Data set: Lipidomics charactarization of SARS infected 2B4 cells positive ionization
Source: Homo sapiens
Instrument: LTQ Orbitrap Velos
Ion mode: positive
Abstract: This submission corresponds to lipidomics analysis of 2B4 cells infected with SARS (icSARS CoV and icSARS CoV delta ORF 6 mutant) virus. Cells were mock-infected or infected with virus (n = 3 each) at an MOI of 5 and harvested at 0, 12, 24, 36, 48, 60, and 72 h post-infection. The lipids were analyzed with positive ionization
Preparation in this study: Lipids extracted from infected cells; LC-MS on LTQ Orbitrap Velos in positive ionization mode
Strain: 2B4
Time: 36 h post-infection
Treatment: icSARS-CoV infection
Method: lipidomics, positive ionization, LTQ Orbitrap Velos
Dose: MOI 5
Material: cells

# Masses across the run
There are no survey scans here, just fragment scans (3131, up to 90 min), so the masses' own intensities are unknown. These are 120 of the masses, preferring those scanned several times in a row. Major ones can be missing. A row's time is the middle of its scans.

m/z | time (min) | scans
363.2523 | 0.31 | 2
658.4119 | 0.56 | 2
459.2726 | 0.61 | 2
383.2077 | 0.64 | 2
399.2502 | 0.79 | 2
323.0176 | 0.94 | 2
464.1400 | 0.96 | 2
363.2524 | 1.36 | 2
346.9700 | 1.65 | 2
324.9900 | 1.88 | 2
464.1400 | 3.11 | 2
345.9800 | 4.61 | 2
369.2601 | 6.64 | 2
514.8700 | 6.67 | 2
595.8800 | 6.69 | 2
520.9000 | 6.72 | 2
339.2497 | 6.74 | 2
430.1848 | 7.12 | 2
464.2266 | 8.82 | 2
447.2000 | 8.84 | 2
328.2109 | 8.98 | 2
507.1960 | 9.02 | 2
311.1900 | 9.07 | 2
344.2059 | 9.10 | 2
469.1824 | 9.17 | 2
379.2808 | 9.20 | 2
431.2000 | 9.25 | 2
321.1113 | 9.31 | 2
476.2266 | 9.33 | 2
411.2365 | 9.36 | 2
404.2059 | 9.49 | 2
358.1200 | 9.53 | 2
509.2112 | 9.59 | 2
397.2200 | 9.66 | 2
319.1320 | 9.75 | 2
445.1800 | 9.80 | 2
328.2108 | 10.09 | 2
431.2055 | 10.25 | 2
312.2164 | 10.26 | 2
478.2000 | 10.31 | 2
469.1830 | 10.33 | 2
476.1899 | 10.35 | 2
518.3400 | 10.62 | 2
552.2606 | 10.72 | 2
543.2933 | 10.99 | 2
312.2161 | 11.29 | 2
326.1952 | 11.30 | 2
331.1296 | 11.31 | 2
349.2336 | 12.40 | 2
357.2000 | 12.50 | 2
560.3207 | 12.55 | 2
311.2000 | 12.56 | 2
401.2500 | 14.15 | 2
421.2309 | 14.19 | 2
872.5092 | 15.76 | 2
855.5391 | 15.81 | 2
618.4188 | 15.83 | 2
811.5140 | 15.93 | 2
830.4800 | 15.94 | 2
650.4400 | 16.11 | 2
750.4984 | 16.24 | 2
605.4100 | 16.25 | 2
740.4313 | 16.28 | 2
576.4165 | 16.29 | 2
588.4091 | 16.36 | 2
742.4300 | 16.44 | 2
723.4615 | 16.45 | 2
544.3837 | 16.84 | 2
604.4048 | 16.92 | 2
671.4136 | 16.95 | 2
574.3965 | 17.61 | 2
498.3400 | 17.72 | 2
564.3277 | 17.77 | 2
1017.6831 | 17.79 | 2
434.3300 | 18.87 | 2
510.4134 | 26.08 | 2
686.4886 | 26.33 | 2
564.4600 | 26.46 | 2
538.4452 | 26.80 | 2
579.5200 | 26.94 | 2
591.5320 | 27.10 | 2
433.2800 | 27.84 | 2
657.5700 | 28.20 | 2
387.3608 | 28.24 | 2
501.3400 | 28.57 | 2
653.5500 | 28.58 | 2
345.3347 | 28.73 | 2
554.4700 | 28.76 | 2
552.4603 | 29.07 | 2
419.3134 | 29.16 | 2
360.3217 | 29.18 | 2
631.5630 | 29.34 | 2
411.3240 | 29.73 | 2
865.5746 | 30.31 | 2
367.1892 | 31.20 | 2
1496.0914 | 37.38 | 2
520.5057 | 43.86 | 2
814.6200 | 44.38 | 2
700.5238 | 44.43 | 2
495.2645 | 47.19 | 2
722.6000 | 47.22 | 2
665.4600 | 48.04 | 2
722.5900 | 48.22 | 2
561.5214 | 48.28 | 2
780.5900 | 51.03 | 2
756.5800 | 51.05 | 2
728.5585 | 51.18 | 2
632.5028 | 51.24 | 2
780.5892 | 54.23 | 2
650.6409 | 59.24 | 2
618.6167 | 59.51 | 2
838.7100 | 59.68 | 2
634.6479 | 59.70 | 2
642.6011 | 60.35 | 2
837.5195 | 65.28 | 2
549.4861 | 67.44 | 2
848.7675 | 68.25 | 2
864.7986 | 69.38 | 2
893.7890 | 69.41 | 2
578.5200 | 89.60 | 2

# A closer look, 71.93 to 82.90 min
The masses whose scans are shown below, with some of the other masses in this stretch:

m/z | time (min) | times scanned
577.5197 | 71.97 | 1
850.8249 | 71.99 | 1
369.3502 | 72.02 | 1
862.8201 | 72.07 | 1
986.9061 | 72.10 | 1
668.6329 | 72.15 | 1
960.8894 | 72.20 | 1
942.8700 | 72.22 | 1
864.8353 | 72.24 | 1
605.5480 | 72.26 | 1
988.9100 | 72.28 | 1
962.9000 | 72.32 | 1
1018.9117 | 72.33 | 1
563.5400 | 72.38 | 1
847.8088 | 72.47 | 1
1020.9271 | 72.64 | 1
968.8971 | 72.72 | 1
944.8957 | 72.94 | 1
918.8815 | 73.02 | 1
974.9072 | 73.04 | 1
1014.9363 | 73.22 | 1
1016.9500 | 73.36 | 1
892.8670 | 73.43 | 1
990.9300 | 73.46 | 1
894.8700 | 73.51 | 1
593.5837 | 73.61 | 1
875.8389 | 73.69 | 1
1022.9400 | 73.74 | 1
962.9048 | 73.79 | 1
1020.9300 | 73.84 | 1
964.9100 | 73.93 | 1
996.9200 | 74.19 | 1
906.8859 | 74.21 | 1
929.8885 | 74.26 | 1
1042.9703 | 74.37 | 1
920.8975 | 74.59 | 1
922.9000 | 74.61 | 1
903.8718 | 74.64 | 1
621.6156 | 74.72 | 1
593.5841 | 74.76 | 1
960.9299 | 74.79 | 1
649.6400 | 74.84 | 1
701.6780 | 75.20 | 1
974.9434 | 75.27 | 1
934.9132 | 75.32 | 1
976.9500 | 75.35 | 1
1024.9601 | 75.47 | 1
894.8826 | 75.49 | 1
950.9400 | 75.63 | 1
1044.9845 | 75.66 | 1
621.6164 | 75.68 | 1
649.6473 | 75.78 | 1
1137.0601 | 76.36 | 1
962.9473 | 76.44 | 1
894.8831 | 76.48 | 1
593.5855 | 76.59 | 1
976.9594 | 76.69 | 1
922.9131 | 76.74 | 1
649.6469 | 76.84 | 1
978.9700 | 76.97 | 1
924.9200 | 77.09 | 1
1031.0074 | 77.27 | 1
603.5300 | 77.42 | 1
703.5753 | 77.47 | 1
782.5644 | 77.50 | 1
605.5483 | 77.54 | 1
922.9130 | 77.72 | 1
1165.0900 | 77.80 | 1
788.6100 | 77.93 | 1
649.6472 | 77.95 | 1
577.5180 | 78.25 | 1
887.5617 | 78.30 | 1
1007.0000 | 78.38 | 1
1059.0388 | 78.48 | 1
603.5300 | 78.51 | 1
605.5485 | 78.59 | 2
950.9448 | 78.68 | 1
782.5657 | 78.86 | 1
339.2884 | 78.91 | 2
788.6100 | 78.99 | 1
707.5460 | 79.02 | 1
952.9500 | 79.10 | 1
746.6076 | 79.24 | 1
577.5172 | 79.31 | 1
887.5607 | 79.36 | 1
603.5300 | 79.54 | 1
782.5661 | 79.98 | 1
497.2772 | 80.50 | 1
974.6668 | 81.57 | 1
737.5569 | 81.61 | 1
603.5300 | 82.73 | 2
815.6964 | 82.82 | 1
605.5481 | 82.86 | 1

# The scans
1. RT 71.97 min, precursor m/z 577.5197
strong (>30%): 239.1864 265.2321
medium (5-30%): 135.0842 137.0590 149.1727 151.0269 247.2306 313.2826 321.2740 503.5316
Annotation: Tentative composition C37H69O4+. A better scan would help confirm this. Much of the strong signal is not assigned to this ion.

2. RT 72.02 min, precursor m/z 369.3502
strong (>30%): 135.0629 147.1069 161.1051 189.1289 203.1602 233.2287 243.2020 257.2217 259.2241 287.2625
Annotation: Composition C27H45+; not identified further. A better scan would help confirm this. Much of the strong signal is not assigned to this ion.

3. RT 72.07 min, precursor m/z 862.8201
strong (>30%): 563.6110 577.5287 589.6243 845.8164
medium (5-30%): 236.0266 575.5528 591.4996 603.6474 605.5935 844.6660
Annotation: Tentative composition C55H108NO5+.

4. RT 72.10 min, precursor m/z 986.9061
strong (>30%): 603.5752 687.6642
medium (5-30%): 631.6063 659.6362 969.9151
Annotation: Tentative composition C63H120NO6+.

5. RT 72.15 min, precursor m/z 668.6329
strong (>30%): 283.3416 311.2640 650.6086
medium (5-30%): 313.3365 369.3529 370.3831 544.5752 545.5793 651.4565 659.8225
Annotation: Tentative composition C45H82NO2+. Much of the strong signal is not assigned to this ion.

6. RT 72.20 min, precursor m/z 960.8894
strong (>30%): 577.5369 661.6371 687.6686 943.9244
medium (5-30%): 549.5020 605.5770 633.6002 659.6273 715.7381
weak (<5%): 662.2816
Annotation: Composition C61H118NO6+; not identified further. A better scan would help confirm this.

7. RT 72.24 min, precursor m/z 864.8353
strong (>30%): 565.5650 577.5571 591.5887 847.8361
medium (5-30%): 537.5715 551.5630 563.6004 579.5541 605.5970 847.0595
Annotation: Tentative composition C55H110NO5+.

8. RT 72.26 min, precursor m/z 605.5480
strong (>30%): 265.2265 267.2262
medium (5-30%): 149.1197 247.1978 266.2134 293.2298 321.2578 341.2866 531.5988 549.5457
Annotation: Composition C39H73O4+; not identified further. A better scan would help confirm this.

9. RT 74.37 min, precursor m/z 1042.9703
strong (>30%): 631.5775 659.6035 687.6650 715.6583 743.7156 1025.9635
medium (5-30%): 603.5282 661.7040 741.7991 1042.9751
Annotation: Composition C67H128NO6+; not identified further.

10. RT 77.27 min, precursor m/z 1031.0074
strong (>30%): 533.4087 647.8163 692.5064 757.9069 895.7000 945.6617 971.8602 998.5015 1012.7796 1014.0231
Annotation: Tentative composition C67H132NO5+. A better scan would help confirm this.

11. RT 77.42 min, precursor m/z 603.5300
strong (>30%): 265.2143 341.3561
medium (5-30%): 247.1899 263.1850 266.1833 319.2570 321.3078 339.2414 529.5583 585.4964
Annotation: Tentative composition C39H71O4+. A better scan would help confirm this.

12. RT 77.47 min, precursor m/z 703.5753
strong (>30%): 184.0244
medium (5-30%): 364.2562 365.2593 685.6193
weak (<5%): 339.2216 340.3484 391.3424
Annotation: Tentative composition C39H80N2O6P+. A better scan would help confirm this.

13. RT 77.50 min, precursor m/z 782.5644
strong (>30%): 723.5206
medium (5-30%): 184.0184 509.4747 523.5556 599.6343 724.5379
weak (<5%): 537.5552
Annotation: Tentative composition C42H82NNaO8P+. A better scan would help confirm this.

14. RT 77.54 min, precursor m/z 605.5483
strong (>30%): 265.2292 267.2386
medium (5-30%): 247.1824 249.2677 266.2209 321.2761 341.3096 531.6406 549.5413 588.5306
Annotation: Tentative composition C39H73O4+. A better scan would help confirm this.

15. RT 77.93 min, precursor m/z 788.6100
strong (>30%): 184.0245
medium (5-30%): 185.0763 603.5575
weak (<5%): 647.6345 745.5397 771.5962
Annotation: Tentative composition C44H87NO8P+. A better scan would help confirm this.

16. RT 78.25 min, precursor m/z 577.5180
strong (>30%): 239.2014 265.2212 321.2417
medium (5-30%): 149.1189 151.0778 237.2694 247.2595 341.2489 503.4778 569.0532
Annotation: Tentative composition C37H69O4+.

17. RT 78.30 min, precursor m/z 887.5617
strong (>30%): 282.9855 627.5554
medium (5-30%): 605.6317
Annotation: A weak lead: PI 38:4, C47H83O13P, [M+H]+. A better scan would help confirm this.

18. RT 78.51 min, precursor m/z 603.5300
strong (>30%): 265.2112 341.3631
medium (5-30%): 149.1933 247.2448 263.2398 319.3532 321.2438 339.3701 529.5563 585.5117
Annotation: Tentative composition C39H71O4+. A better scan would help confirm this.

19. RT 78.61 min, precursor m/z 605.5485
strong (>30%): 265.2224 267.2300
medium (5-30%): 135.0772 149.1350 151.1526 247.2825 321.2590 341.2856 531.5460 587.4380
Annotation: Tentative composition C39H73O4+.

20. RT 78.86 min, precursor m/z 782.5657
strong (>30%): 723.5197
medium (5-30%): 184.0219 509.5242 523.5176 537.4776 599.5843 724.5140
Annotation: Ion C44H81NO8P+, likely [M+H]+ of C44H80NO8P; structure open. A better scan would help confirm this.

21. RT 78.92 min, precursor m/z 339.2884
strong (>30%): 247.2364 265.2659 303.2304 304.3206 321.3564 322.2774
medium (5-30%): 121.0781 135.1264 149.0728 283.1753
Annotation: Tentative composition C21H39O3+. A better scan would help confirm this. Much of the strong signal is not assigned to this ion.

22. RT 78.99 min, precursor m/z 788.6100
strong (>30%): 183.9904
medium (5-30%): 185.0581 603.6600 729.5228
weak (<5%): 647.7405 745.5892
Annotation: Tentative composition C44H87NO8P+. A better scan would help confirm this.

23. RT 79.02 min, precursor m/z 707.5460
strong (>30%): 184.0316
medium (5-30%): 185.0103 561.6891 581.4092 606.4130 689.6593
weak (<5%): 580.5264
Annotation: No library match. Formula candidates: C41H76N2O5P+, score 0.09.

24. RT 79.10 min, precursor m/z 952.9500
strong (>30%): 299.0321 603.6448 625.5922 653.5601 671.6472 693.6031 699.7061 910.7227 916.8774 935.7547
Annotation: Tentative composition C61H124NO5+. The selected precursor is its M+2 isotope peak.

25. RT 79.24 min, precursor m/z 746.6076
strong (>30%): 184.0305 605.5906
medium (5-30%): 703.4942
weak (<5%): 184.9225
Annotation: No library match. Formula candidates: C49H80NO4+, score 0.11. Precursor loses C2H8NO4P to 605.5906.

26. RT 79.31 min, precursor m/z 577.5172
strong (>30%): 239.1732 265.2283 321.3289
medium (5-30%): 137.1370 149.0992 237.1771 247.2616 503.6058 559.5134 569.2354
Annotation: Composition C37H69O4+; not identified further. A better scan would help confirm this. Much of the strong signal is not assigned to this ion.

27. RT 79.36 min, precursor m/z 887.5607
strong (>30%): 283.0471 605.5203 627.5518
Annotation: Composition C45H85NaO13P+; not identified further. A better scan would help confirm this.

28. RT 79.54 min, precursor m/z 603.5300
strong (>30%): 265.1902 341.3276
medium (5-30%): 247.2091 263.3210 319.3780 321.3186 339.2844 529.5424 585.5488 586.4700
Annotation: Tentative composition C39H71O4+. A better scan would help confirm this. Much of the strong signal is not assigned to this ion.

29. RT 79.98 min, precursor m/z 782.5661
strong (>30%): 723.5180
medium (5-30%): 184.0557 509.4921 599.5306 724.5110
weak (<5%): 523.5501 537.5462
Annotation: Composition C44H81NO8P+; not identified further.

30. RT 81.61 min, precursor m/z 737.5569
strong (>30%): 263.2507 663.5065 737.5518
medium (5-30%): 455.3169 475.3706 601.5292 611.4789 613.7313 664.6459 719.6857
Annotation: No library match. Formula candidates: C42H78N2O6P+, score 0.11.

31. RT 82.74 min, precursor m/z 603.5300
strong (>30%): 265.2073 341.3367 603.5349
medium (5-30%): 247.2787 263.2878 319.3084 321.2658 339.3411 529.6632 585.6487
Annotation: Tentative composition C39H71O4+. A better scan would help confirm this. Much of the strong signal is not assigned to this ion.

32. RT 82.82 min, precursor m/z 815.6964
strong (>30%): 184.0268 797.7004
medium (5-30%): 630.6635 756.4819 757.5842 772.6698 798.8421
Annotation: Tentative composition C47H96N2O6P+.

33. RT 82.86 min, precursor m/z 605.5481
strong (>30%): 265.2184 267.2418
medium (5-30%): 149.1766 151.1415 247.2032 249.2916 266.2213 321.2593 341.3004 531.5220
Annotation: Tentative composition C39H73O4+.

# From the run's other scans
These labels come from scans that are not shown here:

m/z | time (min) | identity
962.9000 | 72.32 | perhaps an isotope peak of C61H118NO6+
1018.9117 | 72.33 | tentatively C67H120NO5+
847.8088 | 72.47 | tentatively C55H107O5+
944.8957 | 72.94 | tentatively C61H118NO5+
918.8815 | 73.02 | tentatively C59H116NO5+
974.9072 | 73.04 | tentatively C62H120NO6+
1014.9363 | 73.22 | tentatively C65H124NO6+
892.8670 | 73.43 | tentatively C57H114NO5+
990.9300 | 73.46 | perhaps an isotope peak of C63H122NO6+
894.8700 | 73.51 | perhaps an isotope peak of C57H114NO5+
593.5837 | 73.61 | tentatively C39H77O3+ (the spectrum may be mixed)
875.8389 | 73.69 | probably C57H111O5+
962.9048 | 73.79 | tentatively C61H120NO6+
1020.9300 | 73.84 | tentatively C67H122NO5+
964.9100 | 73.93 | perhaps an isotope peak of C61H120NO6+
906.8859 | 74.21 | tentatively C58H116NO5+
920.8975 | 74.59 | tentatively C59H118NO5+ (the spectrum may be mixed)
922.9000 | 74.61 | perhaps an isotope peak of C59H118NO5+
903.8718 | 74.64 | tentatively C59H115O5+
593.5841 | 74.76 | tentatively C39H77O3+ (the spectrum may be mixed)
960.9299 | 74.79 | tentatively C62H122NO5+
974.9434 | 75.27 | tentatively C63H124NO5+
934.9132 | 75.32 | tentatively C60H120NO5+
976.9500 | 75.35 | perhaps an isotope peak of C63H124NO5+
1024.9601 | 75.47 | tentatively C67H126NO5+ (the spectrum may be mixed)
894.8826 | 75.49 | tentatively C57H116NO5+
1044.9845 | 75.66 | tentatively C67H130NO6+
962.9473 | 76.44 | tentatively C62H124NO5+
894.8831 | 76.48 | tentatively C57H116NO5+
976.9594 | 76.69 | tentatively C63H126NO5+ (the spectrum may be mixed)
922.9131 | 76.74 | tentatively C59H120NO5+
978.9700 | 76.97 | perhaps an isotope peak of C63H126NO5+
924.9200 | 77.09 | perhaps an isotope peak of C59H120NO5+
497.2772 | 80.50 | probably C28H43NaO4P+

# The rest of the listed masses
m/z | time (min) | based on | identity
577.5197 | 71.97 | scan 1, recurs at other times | tentatively C37H69O4+ (the spectrum may be mixed) (perhaps background, or a peak's tail)
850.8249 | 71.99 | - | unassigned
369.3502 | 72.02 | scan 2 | probably C27H45+ (the spectrum may be mixed)
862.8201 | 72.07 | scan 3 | tentatively C55H108NO5+
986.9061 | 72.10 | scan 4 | tentatively C63H120NO6+
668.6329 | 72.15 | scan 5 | tentatively C45H82NO2+ (the spectrum may be mixed)
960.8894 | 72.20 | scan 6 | probably C61H118NO6+
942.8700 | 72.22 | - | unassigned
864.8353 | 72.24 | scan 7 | tentatively C55H110NO5+
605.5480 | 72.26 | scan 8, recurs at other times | probably C39H73O4+ (perhaps background, or a peak's tail)
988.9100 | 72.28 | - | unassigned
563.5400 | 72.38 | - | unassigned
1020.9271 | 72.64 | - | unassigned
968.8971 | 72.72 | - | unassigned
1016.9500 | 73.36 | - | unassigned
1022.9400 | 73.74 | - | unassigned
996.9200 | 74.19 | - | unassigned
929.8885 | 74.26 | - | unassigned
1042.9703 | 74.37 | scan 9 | C67H128NO6+
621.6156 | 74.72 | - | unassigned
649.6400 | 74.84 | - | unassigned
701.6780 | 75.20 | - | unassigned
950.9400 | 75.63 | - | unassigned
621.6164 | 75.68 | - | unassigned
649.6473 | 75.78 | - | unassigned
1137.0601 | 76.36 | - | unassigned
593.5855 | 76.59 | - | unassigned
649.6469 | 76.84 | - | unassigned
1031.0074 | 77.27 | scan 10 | tentatively C67H132NO5+
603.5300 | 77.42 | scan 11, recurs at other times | tentatively C39H71O4+ (perhaps background, or a peak's tail)
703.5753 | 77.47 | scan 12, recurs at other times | tentatively C39H80N2O6P+ (perhaps background, or a peak's tail)
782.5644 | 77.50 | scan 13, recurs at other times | tentatively C42H82NNaO8P+ (perhaps background, or a peak's tail)
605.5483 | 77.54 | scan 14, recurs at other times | tentatively C39H73O4+ (perhaps background, or a peak's tail)
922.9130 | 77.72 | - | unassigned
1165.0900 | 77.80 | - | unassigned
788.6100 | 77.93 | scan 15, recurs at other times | tentatively C44H87NO8P+ (perhaps background, or a peak's tail)
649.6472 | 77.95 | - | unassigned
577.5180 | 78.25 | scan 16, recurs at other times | tentatively C37H69O4+ (perhaps background, or a peak's tail)
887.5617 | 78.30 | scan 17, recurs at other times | tentatively PI 38:4, C47H83O13P [M+H]+ (perhaps background, or a peak's tail)
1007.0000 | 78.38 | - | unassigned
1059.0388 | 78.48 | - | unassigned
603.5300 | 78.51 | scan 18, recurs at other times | tentatively C39H71O4+ (perhaps background, or a peak's tail)
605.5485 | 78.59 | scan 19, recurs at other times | tentatively C39H73O4+ (perhaps background, or a peak's tail)
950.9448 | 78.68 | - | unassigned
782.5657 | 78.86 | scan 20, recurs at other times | probably C44H80NO8P [M+H]+ (perhaps background, or a peak's tail)
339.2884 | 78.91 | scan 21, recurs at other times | tentatively C21H39O3+ (the spectrum may be mixed) (perhaps background, or a peak's tail)
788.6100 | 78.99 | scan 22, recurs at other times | tentatively C44H87NO8P+ (perhaps background, or a peak's tail)
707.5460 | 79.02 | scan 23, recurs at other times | unassigned (perhaps background, or a peak's tail)
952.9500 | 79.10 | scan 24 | perhaps an isotope peak of C61H124NO5+
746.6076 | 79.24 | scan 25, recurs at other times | unassigned (perhaps background, or a peak's tail)
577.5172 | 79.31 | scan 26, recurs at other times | probably C37H69O4+ (the spectrum may be mixed) (perhaps background, or a peak's tail)
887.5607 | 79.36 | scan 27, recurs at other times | probably C45H85NaO13P+ (perhaps background, or a peak's tail)
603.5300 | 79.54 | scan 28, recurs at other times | tentatively C39H71O4+ (the spectrum may be mixed) (perhaps background, or a peak's tail)
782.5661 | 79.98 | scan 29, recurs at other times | C44H81NO8P+ (perhaps background, or a peak's tail)
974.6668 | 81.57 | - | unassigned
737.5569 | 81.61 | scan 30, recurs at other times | unassigned (perhaps background, or a peak's tail)
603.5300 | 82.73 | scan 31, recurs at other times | tentatively C39H71O4+ (the spectrum may be mixed) (perhaps background, or a peak's tail)
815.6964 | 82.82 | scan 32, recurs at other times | tentatively C47H96N2O6P+ (perhaps background, or a peak's tail)
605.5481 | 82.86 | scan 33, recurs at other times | tentatively C39H73O4+ (perhaps background, or a peak's tail)